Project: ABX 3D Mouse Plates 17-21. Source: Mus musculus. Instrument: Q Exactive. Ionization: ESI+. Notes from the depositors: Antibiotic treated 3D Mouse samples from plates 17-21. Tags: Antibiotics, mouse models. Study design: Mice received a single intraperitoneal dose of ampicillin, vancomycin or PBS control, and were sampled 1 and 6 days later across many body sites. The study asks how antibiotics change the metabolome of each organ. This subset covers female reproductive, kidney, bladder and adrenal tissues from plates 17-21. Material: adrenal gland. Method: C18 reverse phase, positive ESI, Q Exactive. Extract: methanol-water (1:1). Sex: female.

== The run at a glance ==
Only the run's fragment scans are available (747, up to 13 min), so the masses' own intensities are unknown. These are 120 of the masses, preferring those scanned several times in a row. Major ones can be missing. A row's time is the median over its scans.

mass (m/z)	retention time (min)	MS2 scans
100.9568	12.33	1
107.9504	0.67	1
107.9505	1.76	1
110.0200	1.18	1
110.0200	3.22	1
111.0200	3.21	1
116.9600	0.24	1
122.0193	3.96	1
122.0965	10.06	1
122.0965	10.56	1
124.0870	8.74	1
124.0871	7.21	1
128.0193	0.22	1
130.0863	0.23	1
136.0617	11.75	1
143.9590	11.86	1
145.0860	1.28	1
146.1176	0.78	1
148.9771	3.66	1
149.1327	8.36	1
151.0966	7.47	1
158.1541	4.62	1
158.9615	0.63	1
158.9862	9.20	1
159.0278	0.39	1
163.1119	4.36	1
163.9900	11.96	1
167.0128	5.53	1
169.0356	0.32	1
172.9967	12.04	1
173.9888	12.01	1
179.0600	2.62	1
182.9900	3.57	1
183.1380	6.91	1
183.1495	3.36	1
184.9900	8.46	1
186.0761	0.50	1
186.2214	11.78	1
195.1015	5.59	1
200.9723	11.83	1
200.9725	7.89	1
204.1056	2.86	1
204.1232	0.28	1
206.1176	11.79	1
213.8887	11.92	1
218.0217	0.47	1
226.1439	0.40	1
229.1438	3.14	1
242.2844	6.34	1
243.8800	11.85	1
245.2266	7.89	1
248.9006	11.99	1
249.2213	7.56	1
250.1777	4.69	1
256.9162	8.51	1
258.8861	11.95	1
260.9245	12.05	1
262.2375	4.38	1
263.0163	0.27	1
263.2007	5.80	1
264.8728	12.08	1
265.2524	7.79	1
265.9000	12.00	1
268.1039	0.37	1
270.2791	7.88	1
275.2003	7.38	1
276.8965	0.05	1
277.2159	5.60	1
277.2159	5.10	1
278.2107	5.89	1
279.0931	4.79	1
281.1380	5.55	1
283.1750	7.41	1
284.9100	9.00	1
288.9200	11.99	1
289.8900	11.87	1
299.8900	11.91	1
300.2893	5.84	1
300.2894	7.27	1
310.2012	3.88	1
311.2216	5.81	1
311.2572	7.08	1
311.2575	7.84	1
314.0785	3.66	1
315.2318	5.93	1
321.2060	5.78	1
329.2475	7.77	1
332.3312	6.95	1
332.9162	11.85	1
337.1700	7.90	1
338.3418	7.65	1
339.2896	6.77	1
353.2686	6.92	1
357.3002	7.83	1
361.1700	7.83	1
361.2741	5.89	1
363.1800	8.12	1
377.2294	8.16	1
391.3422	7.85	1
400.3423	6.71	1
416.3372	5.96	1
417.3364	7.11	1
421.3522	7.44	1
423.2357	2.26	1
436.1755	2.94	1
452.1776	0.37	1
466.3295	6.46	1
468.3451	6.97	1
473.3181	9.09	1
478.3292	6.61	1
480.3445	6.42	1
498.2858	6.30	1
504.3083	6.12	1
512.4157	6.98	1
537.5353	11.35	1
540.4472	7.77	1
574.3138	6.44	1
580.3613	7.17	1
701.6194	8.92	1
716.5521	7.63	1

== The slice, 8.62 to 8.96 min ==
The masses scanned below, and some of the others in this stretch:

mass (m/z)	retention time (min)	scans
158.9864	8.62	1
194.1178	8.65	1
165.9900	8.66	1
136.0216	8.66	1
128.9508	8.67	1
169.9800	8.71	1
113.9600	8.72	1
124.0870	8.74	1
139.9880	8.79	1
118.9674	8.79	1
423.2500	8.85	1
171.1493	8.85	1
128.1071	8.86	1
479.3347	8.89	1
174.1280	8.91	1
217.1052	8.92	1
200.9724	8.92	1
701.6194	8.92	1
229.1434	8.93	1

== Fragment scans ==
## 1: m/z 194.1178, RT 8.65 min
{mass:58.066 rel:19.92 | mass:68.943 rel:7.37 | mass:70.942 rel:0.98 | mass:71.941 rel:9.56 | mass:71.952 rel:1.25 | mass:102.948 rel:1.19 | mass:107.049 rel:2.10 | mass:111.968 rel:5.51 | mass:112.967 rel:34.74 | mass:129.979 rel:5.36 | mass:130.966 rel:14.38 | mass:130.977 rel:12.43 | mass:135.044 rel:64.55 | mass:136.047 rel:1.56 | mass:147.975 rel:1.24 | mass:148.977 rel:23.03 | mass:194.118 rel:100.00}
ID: [M]+ of C11H16NO2; best candidate, uncertain: (4-carboxyphenyl)methyl-trimethylazanium, C[N+](C)(C)Cc1ccc(C(=O)O)cc1.

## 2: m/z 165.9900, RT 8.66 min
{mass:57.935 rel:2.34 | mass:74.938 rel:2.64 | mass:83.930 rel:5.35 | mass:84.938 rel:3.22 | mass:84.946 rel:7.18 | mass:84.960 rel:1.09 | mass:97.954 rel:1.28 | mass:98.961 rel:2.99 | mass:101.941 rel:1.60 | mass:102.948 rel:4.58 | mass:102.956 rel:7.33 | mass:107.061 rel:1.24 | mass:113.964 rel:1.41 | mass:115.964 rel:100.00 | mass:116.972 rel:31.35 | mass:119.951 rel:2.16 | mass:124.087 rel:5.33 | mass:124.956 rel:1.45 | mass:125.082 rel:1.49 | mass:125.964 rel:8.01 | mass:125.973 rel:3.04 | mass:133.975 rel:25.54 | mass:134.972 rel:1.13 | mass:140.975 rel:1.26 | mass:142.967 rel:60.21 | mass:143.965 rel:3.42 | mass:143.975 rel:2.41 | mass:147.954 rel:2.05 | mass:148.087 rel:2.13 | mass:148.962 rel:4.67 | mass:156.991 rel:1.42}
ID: Likely inorganic or metal-containing ion.

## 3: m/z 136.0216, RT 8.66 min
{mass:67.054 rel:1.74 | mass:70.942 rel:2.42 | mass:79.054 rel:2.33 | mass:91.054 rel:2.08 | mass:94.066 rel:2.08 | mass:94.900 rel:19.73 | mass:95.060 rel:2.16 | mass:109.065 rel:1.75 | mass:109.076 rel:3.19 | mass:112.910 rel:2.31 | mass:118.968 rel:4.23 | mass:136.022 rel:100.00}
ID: Likely inorganic or metal-containing ion. This scan alone may not settle the call.

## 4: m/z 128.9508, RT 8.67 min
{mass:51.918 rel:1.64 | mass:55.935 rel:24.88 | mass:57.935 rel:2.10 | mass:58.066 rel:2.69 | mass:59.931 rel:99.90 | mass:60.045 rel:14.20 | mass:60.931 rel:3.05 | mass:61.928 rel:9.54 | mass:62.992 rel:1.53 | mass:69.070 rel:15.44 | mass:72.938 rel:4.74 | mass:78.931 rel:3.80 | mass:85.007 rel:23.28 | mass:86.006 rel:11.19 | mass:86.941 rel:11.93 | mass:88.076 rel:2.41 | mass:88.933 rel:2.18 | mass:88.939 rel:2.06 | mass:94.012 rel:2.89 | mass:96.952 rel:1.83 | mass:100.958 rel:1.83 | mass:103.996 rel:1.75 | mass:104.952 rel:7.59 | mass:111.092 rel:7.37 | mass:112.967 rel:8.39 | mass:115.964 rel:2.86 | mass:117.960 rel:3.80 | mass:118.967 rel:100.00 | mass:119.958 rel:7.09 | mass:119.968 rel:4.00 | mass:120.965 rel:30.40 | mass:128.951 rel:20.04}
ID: Likely inorganic or metal-containing ion.

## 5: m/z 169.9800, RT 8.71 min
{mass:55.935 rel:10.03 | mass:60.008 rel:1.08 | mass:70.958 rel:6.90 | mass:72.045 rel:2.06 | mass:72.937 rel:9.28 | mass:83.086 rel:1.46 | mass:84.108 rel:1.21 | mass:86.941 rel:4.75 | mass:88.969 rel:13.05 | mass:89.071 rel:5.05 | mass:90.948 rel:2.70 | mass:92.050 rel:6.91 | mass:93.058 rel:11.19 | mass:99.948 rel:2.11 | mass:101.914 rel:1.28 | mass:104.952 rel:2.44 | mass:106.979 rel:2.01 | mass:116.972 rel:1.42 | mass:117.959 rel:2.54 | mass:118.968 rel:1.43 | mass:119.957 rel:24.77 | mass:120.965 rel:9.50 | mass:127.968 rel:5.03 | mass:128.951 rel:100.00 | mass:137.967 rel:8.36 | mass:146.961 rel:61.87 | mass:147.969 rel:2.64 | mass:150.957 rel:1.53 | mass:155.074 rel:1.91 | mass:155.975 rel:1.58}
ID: Likely inorganic or metal-containing ion.

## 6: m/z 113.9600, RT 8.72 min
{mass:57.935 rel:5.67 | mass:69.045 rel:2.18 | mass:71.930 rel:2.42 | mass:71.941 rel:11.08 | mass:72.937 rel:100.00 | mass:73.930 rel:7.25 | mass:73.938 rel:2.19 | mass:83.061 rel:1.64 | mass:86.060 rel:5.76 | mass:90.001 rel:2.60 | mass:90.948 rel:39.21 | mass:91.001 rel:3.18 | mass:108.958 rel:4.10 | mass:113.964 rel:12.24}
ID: Likely inorganic or metal-containing ion.

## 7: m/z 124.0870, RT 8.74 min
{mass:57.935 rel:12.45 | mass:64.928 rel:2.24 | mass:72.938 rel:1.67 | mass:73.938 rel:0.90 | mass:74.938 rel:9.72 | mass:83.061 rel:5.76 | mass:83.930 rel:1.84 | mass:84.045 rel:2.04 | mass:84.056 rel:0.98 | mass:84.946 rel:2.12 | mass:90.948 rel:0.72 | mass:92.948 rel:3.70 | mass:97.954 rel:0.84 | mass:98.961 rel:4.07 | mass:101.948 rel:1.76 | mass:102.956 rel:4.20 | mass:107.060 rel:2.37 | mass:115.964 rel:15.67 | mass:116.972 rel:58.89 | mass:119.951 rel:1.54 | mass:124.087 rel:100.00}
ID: Likely inorganic or metal-containing ion.

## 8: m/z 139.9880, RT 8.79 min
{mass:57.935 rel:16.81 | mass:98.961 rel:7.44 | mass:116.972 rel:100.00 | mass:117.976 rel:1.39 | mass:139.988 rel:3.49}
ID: Likely inorganic or metal-containing ion.

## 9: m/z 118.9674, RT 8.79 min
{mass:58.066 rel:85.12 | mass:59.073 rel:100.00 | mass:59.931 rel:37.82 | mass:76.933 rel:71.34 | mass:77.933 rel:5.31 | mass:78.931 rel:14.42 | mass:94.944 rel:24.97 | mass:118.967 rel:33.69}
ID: Likely inorganic or metal-containing ion.

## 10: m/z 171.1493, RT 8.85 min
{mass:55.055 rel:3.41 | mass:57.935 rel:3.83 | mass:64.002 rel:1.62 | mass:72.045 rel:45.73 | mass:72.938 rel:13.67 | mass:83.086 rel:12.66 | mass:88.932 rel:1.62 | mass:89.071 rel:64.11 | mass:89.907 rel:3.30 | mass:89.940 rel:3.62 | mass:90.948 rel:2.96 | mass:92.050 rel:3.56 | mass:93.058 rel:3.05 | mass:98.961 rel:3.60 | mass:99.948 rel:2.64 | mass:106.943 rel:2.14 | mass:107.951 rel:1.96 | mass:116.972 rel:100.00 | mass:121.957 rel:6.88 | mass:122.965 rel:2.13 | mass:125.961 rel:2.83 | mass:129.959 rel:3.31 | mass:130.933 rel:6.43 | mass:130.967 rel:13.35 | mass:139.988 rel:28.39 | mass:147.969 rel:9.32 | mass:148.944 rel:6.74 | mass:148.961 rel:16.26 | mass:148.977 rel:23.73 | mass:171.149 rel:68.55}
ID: C9H19N2O+; most likely C9H18N2O as [M+H]+. No structure assigned.

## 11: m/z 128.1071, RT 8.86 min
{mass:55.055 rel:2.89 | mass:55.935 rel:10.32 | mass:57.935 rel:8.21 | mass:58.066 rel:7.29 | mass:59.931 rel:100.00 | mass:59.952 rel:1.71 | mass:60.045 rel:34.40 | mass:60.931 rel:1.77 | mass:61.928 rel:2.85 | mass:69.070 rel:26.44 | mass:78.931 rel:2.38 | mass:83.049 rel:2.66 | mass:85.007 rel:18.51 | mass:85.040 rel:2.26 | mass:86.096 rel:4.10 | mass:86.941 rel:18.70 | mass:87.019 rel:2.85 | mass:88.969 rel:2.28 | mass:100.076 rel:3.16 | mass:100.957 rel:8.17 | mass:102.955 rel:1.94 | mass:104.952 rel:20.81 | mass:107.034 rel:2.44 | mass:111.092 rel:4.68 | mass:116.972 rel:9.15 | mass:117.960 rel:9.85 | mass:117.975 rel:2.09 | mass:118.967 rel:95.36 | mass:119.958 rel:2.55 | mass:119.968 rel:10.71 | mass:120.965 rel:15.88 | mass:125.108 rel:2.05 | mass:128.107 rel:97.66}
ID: Ion formula probably C7H14NO+. Some main peaks are unassigned, so the spectrum may be mixed.

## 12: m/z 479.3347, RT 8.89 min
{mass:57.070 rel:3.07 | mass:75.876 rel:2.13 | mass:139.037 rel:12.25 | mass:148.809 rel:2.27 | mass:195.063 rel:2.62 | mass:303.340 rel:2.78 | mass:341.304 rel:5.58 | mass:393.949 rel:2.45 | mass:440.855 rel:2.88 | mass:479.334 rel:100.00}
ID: Ion formula probably C26H48NaO6+.
Peak formulas, by exact mass:
- m/z 57.070 C4H9+
- m/z 139.037 C5H8NaO3+
- m/z 195.063 C8H12NaO4+
- m/z 341.304 C21H41O3+ loss of C5H7NaO3
- m/z 479.334 precursor

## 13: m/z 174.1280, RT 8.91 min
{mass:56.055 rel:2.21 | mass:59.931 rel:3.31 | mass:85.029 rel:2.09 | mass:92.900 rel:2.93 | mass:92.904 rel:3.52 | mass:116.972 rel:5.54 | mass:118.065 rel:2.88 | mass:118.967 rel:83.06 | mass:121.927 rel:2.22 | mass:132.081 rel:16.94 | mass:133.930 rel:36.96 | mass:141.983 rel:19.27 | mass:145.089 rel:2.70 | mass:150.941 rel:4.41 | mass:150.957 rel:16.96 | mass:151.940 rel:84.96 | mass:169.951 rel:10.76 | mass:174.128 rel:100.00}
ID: Ion formula probably C12H16N+. The call may need more than this one scan. Some main peaks are unassigned, so the spectrum may be mixed.

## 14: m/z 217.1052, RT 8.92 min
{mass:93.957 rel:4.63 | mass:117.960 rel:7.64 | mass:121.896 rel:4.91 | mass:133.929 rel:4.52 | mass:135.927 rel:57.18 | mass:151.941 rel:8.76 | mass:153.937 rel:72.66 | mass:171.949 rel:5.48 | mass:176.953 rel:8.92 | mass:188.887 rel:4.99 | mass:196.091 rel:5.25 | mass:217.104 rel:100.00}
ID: Likely inorganic or metal-containing ion.

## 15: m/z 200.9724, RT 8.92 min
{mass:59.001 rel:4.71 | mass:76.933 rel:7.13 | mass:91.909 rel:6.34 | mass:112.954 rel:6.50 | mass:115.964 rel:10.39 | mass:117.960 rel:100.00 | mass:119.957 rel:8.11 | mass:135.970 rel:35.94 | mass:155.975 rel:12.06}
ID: Likely inorganic or metal-containing ion.

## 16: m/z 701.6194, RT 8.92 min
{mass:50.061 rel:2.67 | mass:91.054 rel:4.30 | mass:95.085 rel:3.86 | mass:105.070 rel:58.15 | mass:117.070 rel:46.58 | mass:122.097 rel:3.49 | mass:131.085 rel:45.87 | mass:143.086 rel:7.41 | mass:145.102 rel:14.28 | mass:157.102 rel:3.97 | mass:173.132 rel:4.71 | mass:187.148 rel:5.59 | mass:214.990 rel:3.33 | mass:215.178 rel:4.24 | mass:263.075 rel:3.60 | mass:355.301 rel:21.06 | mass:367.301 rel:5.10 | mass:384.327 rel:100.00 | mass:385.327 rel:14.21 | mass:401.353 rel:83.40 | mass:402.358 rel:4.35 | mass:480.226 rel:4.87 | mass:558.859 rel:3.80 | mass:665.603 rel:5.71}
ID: [M+H]+ of C44H80N2O4; a weak lead is CCCCCCC(O)CCCCCCCCCCC(=O)NCc1cccc(CNC(=O)CCCCCCCCCCC(O)CCCCCC)c1 or something close to it. Likely class: Fatty Acyls.
Peak formulas, by exact mass:
- m/z 91.054 C7H7+
- m/z 105.070 C8H9+
- m/z 117.070 C9H9+
- m/z 131.085 C10H11+
- m/z 143.086 C11H11+
- m/z 145.102 C11H13+
- m/z 173.132 C13H17+
- m/z 187.148 C14H19+
- m/z 355.301 C25H39O+
- m/z 367.301 C26H39O+
- m/z 384.327 C26H42NO+
- m/z 401.353 C26H45N2O+

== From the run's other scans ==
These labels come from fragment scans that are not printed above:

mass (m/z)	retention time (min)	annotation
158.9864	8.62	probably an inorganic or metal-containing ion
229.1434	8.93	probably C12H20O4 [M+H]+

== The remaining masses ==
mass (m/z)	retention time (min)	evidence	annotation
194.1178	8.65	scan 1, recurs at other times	tentatively (4-carboxyphenyl)methyl-trimethylazanium, C11H16NO2 [M]+, usually a lab contaminant (perhaps background, or a peak's tail)
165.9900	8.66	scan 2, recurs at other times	probably an inorganic or metal-containing ion (perhaps background, or a peak's tail)
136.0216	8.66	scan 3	probably an inorganic or metal-containing ion
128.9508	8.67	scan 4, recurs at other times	probably an inorganic or metal-containing ion (perhaps background, or a peak's tail)
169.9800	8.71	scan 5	probably an inorganic or metal-containing ion
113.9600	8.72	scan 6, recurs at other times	probably an inorganic or metal-containing ion (perhaps background, or a peak's tail)
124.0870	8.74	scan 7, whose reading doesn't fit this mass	unlabelled
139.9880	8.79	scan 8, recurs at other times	probably an inorganic or metal-containing ion (perhaps background, or a peak's tail)
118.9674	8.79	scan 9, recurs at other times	probably an inorganic or metal-containing ion (perhaps background, or a peak's tail)
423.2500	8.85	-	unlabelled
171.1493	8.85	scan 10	probably C9H18N2O [M+H]+
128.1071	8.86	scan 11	tentatively C7H14NO+ (the spectrum may be mixed)
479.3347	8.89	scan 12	tentatively C26H48NaO6+
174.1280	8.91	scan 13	tentatively C12H16N+ (the spectrum may be mixed)
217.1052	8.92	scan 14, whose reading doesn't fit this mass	unlabelled
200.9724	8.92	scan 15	probably an inorganic or metal-containing ion
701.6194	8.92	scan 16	tentatively CCCCCCC(O)CCCCCCCCCCC(=O)NCc1cccc(CNC(=O)CCCCCCCCCCC(O)CCCCCC)c1 or an isomer, C44H80N2O4 [M+H]+, usually a lab contaminant